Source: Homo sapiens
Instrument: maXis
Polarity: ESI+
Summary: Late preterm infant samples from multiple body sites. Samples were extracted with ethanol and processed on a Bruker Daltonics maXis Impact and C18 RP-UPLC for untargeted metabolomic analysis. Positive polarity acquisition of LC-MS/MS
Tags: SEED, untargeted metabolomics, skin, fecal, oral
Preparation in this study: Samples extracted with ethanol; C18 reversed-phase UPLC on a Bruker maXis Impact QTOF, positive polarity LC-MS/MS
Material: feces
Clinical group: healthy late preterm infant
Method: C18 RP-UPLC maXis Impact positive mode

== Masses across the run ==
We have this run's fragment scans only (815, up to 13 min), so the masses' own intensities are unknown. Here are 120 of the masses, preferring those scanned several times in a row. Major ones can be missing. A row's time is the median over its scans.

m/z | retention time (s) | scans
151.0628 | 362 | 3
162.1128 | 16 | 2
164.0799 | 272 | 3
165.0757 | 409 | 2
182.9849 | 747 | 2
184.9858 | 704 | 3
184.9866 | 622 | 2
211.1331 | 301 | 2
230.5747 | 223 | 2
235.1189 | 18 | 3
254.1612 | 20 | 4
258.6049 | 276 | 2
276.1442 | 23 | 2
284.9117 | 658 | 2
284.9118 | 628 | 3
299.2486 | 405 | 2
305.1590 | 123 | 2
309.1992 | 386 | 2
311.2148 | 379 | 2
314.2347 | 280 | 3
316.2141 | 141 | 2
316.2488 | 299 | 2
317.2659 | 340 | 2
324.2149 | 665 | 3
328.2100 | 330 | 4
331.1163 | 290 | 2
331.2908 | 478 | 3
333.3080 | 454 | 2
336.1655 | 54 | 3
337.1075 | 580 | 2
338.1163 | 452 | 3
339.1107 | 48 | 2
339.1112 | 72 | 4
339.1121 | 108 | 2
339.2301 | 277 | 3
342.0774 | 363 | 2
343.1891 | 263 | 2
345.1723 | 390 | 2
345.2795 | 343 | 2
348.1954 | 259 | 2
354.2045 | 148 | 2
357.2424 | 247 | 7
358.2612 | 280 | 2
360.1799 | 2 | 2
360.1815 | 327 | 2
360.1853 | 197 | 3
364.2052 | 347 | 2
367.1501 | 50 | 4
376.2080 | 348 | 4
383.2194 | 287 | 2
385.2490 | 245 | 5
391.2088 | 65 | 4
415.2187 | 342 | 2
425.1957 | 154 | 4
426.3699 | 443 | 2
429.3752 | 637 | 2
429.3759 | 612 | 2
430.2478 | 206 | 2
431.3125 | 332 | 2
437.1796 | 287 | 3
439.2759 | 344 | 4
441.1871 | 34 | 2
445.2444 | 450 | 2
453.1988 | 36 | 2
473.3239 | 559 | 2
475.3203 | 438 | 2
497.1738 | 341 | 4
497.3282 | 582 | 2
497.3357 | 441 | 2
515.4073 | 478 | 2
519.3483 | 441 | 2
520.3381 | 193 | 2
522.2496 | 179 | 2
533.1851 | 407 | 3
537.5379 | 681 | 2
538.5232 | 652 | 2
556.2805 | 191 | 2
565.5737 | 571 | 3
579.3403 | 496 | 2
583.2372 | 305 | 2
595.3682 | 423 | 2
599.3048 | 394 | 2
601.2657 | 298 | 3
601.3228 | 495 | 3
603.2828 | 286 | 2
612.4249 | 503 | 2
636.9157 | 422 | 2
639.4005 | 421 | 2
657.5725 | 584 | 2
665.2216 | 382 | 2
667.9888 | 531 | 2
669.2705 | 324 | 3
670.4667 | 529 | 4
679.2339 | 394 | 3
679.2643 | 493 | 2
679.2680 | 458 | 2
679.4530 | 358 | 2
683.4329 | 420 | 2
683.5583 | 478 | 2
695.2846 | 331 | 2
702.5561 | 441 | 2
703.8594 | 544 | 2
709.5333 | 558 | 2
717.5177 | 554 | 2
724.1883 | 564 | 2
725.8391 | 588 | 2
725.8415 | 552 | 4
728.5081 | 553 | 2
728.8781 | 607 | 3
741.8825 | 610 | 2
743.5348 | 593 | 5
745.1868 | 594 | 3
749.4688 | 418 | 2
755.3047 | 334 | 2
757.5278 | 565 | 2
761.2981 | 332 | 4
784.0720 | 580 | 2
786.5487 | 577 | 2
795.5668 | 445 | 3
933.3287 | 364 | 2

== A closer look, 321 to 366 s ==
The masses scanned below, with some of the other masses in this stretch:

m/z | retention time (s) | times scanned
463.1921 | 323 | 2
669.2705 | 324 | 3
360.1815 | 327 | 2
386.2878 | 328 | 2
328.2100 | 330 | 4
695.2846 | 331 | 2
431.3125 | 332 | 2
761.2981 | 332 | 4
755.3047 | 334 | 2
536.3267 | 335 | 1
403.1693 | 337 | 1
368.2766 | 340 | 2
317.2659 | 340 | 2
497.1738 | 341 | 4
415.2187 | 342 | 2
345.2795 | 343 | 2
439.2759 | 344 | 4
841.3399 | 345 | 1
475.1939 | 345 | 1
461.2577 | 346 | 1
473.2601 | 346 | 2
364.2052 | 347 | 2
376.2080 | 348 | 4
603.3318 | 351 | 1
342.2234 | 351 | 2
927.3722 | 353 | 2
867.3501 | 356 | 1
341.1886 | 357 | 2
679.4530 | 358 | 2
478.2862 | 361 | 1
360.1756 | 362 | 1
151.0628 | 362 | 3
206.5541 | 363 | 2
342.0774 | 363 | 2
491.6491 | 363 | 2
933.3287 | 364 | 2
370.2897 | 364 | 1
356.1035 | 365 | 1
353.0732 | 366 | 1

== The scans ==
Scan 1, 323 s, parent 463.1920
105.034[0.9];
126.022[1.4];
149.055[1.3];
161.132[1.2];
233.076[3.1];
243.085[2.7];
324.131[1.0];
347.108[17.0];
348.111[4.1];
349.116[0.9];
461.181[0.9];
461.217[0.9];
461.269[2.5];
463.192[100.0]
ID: Tentative composition C22H32NaO9+.
Fragment ions:
  463.192 C22H32NaO9+ (precursor)
  347.108 C16H20NaO7+
  105.034 C7H5O+

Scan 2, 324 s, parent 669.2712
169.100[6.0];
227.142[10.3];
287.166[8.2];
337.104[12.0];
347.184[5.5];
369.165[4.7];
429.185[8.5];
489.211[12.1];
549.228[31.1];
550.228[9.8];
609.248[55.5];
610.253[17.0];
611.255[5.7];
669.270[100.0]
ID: Likely formula C30H46O15 ([M+Na]+, ion C30H46NaO15+). A better scan would help confirm this.
Fragment ions:
  669.270 C30H46NaO15+ (precursor)
  609.248 C28H42NaO13+
  489.211 C24H34NaO9+
  429.185 C22H30NaO7+
  369.165 C20H26NaO5+
  287.166 C18H23O3+

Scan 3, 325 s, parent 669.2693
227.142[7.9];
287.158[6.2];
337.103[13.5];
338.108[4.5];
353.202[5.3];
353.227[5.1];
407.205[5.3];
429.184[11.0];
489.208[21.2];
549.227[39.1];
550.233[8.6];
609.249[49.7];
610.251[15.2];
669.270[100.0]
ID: Likely formula C30H46O15 ([M+Na]+, ion C30H46NaO15+). A better scan would help confirm this.
Fragment ions:
  669.270 C30H46NaO15+ (precursor)
  609.249 C28H42NaO13+
  549.227 C26H38NaO11+
  489.208 C24H34NaO9+

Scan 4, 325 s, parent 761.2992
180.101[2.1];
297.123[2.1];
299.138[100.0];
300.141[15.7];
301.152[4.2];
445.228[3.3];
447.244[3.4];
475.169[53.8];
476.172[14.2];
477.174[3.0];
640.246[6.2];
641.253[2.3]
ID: Tentatively Bilirubin glucuronide, C=CC1=C(C)C(=Cc2[nH]c(Cc3[nH]c(C=C4NC(=O)C(C)=C4C=C)c(C)c3CCC(=O)O)c(CCC(=O)OC3OC(C(=O)O)C(O)C(O)C3O)c2C)NC1=O or a related isomer (C39H44N4O12, [M+H]+). Likely class: Tetrapyrroles and derivatives.
Candidates for C39H44N4O12 [M+H]+, with the chance of each:
  Bilirubin glucuronide, C=CC1=C(C)C(=Cc2[nH]c(Cc3[nH]c(C=C4NC(=O)C(C)=C4C=C)c(C)c3CCC(=O)O)c(CCC(=O)OC3OC(C(=O)O)C(O)C(O)C3O)c2C)NC1=O: 0.23
  mono(glucosyluronic acid)bilirubin, C=CC1=C(C)C(=Cc2[nH]c(Cc3[nH]c(C=C4NC(=O)C(C)=C4C=C)c(C)c3CCC(=O)OC3OC(C(=O)O)C(O)C(O)C3O)c(CCC(=O)O)c2C)NC1=O: 0.21
  C=CC1=C(C)C(=Cc2[nH]c(Cc3[nH]c(C=C4NC(=O)C(C)=C4C=C)c(C)c3CCC(=O)O)c(CCC(=O)OC3C(O)C(O)OC(C(=O)O)C3O)c2C)NC1=O: 0.03
  C=CC1=C(C)C(=Cc2[nH]c(Cc3[nH]c(C=C4NC(=O)C(C)=C4C=C)c(C)c3CCC(=O)O)c(CCC(=O)OC3C(O)OC(C(=O)O)C(O)C3O)c2C)NC1=O: 0.03
  other: 0.50

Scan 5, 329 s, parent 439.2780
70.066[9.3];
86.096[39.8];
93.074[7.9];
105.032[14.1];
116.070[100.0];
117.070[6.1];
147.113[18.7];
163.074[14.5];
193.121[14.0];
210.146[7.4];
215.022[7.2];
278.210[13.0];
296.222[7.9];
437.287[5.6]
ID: Tentative composition C23H39N2O6+.
Candidates for C23H38N2O6 [M+H]+, with the chance of each:
  CCC(C)C(NC(=O)CC1CCC(=O)C1CCCCCO)C(=O)N1CCCC1C(=O)O (in silico): 0.17
  other: 0.83
Fragment ions:
  296.222 C17H30NO3+
  278.210 C17H28NO2+
  193.121 C12H17O2+
  163.074 C10H11O2+
  147.113 C6H15N2O2+
  116.070 C5H10NO2+
  105.032 C7H5O+
  86.096 C5H12N+
  70.066 C4H8N+

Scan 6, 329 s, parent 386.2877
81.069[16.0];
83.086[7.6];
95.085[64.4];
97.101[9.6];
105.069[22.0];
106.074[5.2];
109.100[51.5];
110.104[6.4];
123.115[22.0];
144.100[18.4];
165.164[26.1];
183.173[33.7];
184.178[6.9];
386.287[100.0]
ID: Tentative composition C21H40NO5+. A better scan would help confirm this.
Fragment ions:
  386.287 C21H40NO5+ (precursor)
  183.173 C12H23O+
  165.164 C12H21+
  109.100 C8H13+
  105.069 C8H9+
  97.101 C7H13+
  95.085 C7H11+
  83.086 C6H11+
  81.069 C6H9+

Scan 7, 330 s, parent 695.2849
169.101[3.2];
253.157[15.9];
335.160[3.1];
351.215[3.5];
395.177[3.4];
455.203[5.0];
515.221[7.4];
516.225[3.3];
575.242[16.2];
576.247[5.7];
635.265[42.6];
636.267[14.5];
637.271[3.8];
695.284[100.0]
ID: Tentative composition C32H48NaO15+.
Fragment ions:
  695.284 C32H48NaO15+ (precursor)
  635.265 C30H44NaO13+
  575.242 C28H40NaO11+
  515.221 C26H36NaO9+
  455.203 C24H32NaO7+
  335.160 C20H24NaO3+
  169.101 C13H13+

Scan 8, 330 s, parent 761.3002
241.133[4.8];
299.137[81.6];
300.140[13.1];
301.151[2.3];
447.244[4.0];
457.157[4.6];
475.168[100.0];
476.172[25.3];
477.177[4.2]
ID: Tentatively Bilirubin glucuronide, C=CC1=C(C)C(=Cc2[nH]c(Cc3[nH]c(C=C4NC(=O)C(C)=C4C=C)c(C)c3CCC(=O)O)c(CCC(=O)OC3OC(C(=O)O)C(O)C(O)C3O)c2C)NC1=O or a related isomer (C39H44N4O12, [M+H]+). Likely class: Tetrapyrroles and derivatives.
Candidates for C39H44N4O12 [M+H]+, with the chance of each:
  Bilirubin glucuronide, C=CC1=C(C)C(=Cc2[nH]c(Cc3[nH]c(C=C4NC(=O)C(C)=C4C=C)c(C)c3CCC(=O)O)c(CCC(=O)OC3OC(C(=O)O)C(O)C(O)C3O)c2C)NC1=O: 0.23
  mono(glucosyluronic acid)bilirubin, C=CC1=C(C)C(=Cc2[nH]c(Cc3[nH]c(C=C4NC(=O)C(C)=C4C=C)c(C)c3CCC(=O)OC3OC(C(=O)O)C(O)C(O)C3O)c(CCC(=O)O)c2C)NC1=O: 0.21
  C=CC1=C(C)C(=Cc2[nH]c(Cc3[nH]c(C=C4NC(=O)C(C)=C4C=C)c(C)c3CCC(=O)O)c(CCC(=O)OC3C(O)C(O)OC(C(=O)O)C3O)c2C)NC1=O: 0.03
  C=CC1=C(C)C(=Cc2[nH]c(Cc3[nH]c(C=C4NC(=O)C(C)=C4C=C)c(C)c3CCC(=O)O)c(CCC(=O)OC3C(O)OC(C(=O)O)C(O)C3O)c2C)NC1=O: 0.03
  other: 0.50
Fragment ions:
  241.133 C15H17N2O+

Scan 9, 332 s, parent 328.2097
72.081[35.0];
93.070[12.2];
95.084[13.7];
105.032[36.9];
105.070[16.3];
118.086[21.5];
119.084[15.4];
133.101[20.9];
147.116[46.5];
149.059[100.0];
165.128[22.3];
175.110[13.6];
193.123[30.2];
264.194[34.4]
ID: The ion is C17H30NO5+. A better scan would help confirm this.
Fragment ions:
  264.194 C16H26NO2+
  193.123 C12H17O2+
  165.128 C11H17O+
  149.059 C9H9O2+
  147.116 C11H15+
  133.101 C10H13+
  119.084 C9H11+
  118.086 C5H12NO2+
  105.070 C8H9+
  105.032 C7H5O+
  95.084 C7H11+
  93.070 C7H9+
  72.081 C4H10N+

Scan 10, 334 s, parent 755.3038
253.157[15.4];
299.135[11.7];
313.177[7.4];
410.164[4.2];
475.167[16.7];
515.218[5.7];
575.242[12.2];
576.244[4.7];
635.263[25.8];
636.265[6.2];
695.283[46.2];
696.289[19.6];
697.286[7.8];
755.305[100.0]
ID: Mass differences fit C2H4O2 to 695.283, C6H12O6 to 575.242. No formula scored well. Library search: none. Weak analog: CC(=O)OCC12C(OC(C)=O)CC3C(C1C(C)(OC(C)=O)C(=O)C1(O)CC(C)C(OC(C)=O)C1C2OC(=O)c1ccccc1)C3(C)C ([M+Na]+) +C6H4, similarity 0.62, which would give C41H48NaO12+.

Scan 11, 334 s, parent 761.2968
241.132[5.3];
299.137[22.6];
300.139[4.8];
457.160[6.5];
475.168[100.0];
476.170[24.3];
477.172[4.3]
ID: Likely formula C39H44N4O12 ([M+H]+, ion C39H45N4O12+). Likely class: Tetrapyrroles and derivatives.
Candidates for C39H44N4O12 [M+H]+, with the chance of each:
  Bilirubin glucuronide, C=CC1=C(C)C(=Cc2[nH]c(Cc3[nH]c(C=C4NC(=O)C(C)=C4C=C)c(C)c3CCC(=O)O)c(CCC(=O)OC3OC(C(=O)O)C(O)C(O)C3O)c2C)NC1=O: 0.22
  mono(glucosyluronic acid)bilirubin, C=CC1=C(C)C(=Cc2[nH]c(Cc3[nH]c(C=C4NC(=O)C(C)=C4C=C)c(C)c3CCC(=O)OC3OC(C(=O)O)C(O)C(O)C3O)c(CCC(=O)O)c2C)NC1=O: 0.13
  C=CC1=C(C)C(=Cc2[nH]c(Cc3[nH]c(C=C4NC(=O)C(C)=C4C=C)c(C)c3CCC(=O)O)c(CCC(=O)OC3C(O)OC(C(=O)O)C(O)C3O)c2C)NC1=O: 0.12
  C=CC1=C(C)C(=Cc2[nH]c(Cc3[nH]c(C=C4NC(=O)C(C)=C4C=C)c(C)c3CCC(=O)OC3C(O)C(O)OC(C(=O)O)C3O)c(CCC(=O)O)c2C)NC1=O: 0.04
  C=CC1=C(C)C(=Cc2[nH]c(Cc3[nH]c(C=C4NC(=O)C(C)=C4C=C)c(C)c3CCC(=O)O)c(CCC(=O)OC3C(O)C(O)OC(C(=O)O)C3O)c2C)NC1=O: 0.03
  other: 0.46

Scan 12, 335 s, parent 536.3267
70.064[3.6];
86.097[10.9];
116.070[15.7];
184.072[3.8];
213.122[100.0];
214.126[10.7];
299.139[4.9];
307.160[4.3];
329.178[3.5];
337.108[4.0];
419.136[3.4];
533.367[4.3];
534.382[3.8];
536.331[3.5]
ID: Tentative composition C28H46N3O7+.
Fragment ions:
  536.331 C28H46N3O7+ (precursor)
  213.122 C10H17N2O3+
  116.070 C5H10NO2+
  86.097 C5H12N+

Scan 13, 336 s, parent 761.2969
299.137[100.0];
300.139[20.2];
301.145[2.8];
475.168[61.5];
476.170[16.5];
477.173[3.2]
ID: Tentatively Bilirubin glucuronide, C=CC1=C(C)C(=Cc2[nH]c(Cc3[nH]c(C=C4NC(=O)C(C)=C4C=C)c(C)c3CCC(=O)O)c(CCC(=O)OC3OC(C(=O)O)C(O)C(O)C3O)c2C)NC1=O or a related isomer (C39H44N4O12, [M+H]+). Likely class: Tetrapyrroles and derivatives.
Candidates for C39H44N4O12 [M+H]+, with the chance of each:
  Bilirubin glucuronide, C=CC1=C(C)C(=Cc2[nH]c(Cc3[nH]c(C=C4NC(=O)C(C)=C4C=C)c(C)c3CCC(=O)O)c(CCC(=O)OC3OC(C(=O)O)C(O)C(O)C3O)c2C)NC1=O: 0.23
  mono(glucosyluronic acid)bilirubin, C=CC1=C(C)C(=Cc2[nH]c(Cc3[nH]c(C=C4NC(=O)C(C)=C4C=C)c(C)c3CCC(=O)OC3OC(C(=O)O)C(O)C(O)C3O)c(CCC(=O)O)c2C)NC1=O: 0.21
  C=CC1=C(C)C(=Cc2[nH]c(Cc3[nH]c(C=C4NC(=O)C(C)=C4C=C)c(C)c3CCC(=O)O)c(CCC(=O)OC3C(O)C(O)OC(C(=O)O)C3O)c2C)NC1=O: 0.03
  C=CC1=C(C)C(=Cc2[nH]c(Cc3[nH]c(C=C4NC(=O)C(C)=C4C=C)c(C)c3CCC(=O)O)c(CCC(=O)OC3C(O)OC(C(=O)O)C(O)C3O)c2C)NC1=O: 0.03
  other: 0.50

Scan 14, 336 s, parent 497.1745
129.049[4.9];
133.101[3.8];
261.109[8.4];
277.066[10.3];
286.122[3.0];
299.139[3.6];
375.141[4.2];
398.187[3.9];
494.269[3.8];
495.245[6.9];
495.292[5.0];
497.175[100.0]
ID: Likely formula C25H30O9 ([M+Na]+, ion C25H30NaO9+). Likely class: Benzene and substituted derivatives. A better scan would help confirm this.
Fragment ions:
  497.175 C25H30NaO9+ (precursor)
  299.139 C20H20NaO+
  277.066 C12H14NaO6+
  261.109 C13H18NaO4+

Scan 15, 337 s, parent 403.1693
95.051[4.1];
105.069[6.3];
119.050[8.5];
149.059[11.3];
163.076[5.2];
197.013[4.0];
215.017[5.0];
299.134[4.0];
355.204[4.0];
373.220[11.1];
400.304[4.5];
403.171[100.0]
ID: [M+Na]+ of C20H28O7; best candidate, uncertain: C#CCOCCOCCOCCOCCOCCOC(=O)c1ccccc1. A better scan would help confirm this.
Candidates for C20H28O7 [M+Na]+, with the chance of each:
  C#CCOCCOCCOCCOCCOCCOC(=O)c1ccccc1: 0.51
  other: 0.49
Fragment ions:
  403.171 C20H28NaO7+ (precursor)
  163.076 C10H11O2+
  119.050 C8H7O+
  95.051 C6H7O+

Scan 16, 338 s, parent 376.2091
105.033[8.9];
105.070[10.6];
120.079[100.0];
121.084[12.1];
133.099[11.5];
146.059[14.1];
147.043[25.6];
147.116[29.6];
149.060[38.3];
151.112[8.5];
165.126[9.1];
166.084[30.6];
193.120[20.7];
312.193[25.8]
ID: Likely formula C21H29NO5 ([M+H]+, ion C21H30NO5+). Likely class: Carboxylic acids and derivatives.
Fragment ions:
  165.126 C11H17O+
  151.112 C10H15O+
  149.060 C9H9O2+
  147.116 C11H15+
  147.043 C9H7O2+
  146.059 C9H8NO+
  120.079 C8H10N+
  105.070 C8H9+
  105.033 C7H5O+

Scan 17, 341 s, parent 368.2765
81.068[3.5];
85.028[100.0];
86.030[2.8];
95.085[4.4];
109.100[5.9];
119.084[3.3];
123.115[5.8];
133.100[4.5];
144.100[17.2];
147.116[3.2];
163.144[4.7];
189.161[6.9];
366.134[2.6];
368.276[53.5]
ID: The ion is C21H38NO4+. Likely class: Fatty Acyls. A better scan would help confirm this.
Fragment ions:
  368.276 C21H38NO4+ (precursor)
  133.100 C10H13+
  123.115 C9H15+
  109.100 C8H13+
  95.085 C7H11+
  85.028 C4H5O2+

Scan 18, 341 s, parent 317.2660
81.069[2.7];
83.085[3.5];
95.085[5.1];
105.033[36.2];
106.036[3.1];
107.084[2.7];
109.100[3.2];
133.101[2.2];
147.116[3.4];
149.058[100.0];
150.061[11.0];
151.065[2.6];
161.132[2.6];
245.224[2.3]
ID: Likely formula C18H36O4 ([M+H]+, ion C18H37O4+).

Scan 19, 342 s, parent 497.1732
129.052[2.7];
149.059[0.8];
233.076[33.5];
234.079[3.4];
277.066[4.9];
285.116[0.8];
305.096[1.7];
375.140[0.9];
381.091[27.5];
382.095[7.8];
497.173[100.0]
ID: Tentative composition C25H30NaO9+. A better scan would help confirm this.

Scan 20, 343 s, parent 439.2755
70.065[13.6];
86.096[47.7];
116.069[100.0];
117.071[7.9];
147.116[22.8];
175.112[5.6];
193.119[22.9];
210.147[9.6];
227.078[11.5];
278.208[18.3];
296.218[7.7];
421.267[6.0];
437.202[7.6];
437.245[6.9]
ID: Tentative composition C23H39N2O6+. A better scan would help confirm this.
Candidates for C23H38N2O6 [M+H]+, with the chance of each:
  CCC(C)C(NC(=O)CC1CCC(=O)C1CCCCCO)C(=O)N1CCCC1C(=O)O (in silico): 0.12
  other: 0.88
Fragment ions:
  421.267 C23H37N2O5+
  210.147 C12H20NO2+
  193.119 C7H17N2O4+
  175.112 C12H15O+
  147.116 C11H15+
  116.069 C5H10NO2+
  86.096 C5H12N+
  70.065 C4H8N+

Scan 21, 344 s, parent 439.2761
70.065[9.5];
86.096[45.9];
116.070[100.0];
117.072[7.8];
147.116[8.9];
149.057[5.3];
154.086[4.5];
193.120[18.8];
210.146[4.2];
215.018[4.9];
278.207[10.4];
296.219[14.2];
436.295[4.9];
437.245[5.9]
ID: Tentative composition C23H39N2O6+.
Candidates for C23H38N2O6 [M+H]+, with the chance of each:
  CCC(C)C(NC(=O)CC1CCC(=O)C1CCCCCO)C(=O)N1CCCC1C(=O)O (in silico): 0.17
  other: 0.83
Fragment ions:
  193.120 C7H17N2O4+
  154.086 C8H12NO2+
  149.057 C4H9N2O4+
  147.116 C11H15+
  116.070 C5H10NO2+
  86.096 C5H12N+
  70.065 C4H8N+

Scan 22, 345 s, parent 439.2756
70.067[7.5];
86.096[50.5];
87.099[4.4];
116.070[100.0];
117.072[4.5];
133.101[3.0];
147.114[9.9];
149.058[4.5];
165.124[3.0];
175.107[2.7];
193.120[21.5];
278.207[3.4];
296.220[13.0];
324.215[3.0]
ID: Likely formula C23H38N2O6 ([M+H]+, ion C23H39N2O6+).
Candidates for C23H38N2O6 [M+H]+, with the chance of each:
  CCC(C)C(NC(=O)CC1CCC(=O)C1CCCCCO)C(=O)N1CCCC1C(=O)O (in silico): 0.17
  other: 0.83
Fragment ions:
  296.220 C17H30NO3+
  193.120 C7H17N2O4+
  147.114 C6H15N2O2+
  116.070 C5H10NO2+
  86.096 C5H12N+
  70.067 C4H8N+

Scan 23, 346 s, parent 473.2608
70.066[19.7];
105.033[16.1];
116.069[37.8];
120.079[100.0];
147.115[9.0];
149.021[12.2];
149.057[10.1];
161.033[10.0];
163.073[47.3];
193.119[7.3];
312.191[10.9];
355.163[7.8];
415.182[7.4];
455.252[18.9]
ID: Tentative composition C26H37N2O6+. A better scan would help confirm this.
Fragment ions:
  455.252 C26H35N2O5+
  355.163 C20H23N2O4+
  193.119 C7H17N2O4+
  163.073 C5H11N2O4+
  161.033 C8H5N2O2+
  149.057 C4H9N2O4+
  147.115 C11H15+
  120.079 C8H10N+
  105.033 C7H5O+
  70.066 C4H8N+

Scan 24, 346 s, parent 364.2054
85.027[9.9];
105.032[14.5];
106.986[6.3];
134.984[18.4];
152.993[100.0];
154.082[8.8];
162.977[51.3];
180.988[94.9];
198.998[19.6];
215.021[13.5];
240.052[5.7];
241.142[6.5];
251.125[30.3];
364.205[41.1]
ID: Tentative composition C18H31NNaO5+. This ion alone may not settle the call.

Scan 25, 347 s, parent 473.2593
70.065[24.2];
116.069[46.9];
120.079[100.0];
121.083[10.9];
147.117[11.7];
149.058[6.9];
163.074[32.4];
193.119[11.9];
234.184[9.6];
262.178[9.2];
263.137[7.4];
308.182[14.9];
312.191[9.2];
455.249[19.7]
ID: Tentative composition C26H37N2O6+. A better scan would help confirm this.
Fragment ions:
  193.119 C7H17N2O4+
  147.117 C11H15+
  120.079 C8H10N+
  70.065 C4H8N+

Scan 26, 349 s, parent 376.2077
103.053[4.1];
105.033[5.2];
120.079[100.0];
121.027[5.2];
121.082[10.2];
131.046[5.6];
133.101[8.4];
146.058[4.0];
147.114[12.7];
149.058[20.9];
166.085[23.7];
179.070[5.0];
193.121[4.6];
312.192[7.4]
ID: Likely formula C21H29NO5 ([M+H]+, ion C21H30NO5+). Likely class: Carboxylic acids and derivatives. A better scan would help confirm this.
Fragment ions:
  193.121 C12H17O2+
  179.070 C10H11O3+
  133.101 C10H13+
  121.027 C7H5O2+
  120.079 C8H10N+
  105.033 C7H5O+
  103.053 C8H7+

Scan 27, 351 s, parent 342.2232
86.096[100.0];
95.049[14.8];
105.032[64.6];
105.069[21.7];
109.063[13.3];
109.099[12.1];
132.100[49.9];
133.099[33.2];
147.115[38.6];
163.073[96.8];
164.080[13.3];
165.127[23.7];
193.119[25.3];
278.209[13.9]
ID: Mass differences fit CH2O2 + H2O to 278.209. Small ions: 86.096 C5H12N+. No formula scored well. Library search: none.

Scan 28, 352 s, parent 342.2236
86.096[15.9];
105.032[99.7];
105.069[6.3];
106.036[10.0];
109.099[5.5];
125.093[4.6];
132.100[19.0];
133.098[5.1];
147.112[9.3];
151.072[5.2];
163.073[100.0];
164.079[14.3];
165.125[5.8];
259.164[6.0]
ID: Small ions: 147.112 C6H15N2O2+, 86.096 C5H12N+. No formula scored well. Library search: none.

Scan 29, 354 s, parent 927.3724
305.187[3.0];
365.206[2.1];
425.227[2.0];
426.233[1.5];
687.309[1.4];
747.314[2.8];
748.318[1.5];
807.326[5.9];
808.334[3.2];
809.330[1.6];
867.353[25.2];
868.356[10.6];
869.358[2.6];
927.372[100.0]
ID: Mass differences fit C2H4O2 to 867.353, C6H12O6 to 747.314. No formula scored well. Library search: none.

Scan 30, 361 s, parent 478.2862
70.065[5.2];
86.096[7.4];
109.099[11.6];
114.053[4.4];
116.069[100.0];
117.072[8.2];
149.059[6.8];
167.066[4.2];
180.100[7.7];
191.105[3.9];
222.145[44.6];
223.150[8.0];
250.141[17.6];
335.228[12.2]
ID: Small ions: 86.096 C5H12N+, 70.065 C4H8N+. No formula scored well. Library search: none.

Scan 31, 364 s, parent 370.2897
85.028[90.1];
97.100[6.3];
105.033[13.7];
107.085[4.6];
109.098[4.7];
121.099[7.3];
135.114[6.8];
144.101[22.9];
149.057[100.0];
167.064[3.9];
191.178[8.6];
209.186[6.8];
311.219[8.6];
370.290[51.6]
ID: Small ions: 97.100 C7H13+. Ranked ion formulas (unconfirmed): C20H40N3OS+ 0.17. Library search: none.

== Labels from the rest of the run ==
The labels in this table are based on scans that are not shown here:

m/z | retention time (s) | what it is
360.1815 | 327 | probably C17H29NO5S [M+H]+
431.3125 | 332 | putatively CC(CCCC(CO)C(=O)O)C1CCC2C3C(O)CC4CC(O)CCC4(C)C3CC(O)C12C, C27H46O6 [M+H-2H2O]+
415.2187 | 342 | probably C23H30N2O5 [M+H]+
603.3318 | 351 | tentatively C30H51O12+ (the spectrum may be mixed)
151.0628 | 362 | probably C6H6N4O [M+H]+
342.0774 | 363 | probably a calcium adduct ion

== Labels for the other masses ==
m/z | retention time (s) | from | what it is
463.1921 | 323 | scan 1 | tentatively C22H32NaO9+
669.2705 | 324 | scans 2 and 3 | probably C30H46O15 [M+Na]+
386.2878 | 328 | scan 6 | tentatively C21H40NO5+
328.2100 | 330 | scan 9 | probably C17H30NO5+
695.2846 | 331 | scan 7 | tentatively C32H48NaO15+
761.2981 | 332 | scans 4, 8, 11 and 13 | tentatively Bilirubin glucuronide or an isomer, C39H44N4O12 [M+H]+
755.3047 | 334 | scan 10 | unlabelled
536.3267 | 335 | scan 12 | tentatively C28H46N3O7+
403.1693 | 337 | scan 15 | tentatively C#CCOCCOCCOCCOCCOCCOC(=O)c1ccccc1, C20H28O7 [M+Na]+, usually a lab contaminant
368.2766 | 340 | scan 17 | probably C21H38NO4+
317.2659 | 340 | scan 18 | probably C18H36O4 [M+H]+
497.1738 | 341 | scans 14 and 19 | probably C25H30O9 [M+Na]+
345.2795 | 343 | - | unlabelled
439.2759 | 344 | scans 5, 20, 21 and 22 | probably C23H38N2O6 [M+H]+
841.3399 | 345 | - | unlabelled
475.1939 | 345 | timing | probably [M+H]+ of the molecule that gives 497.1738 (C25H30O9)
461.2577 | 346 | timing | probably [M+Na]+ of the molecule that gives 439.2759 (C23H38N2O6)
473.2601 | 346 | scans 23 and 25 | tentatively C26H37N2O6+
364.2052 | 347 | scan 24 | tentatively C18H31NNaO5+
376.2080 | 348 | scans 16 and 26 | probably C21H29NO5 [M+H]+
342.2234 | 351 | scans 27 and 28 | unlabelled
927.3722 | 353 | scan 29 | unlabelled
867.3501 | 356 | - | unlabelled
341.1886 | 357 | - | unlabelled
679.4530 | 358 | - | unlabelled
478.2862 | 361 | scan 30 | unlabelled
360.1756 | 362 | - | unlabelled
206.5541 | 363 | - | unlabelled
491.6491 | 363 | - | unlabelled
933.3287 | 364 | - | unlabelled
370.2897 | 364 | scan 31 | unlabelled
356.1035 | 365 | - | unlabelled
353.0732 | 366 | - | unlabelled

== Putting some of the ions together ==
- At 341 s, 2 masses probably come from one molecule, C25H30O9: 497.1738 [M+Na]+ and 475.1939 [M+H]+.
- At 344 s, 2 masses probably come from one molecule, C23H38N2O6: 439.2759 [M+H]+ and 461.2577 [M+Na]+.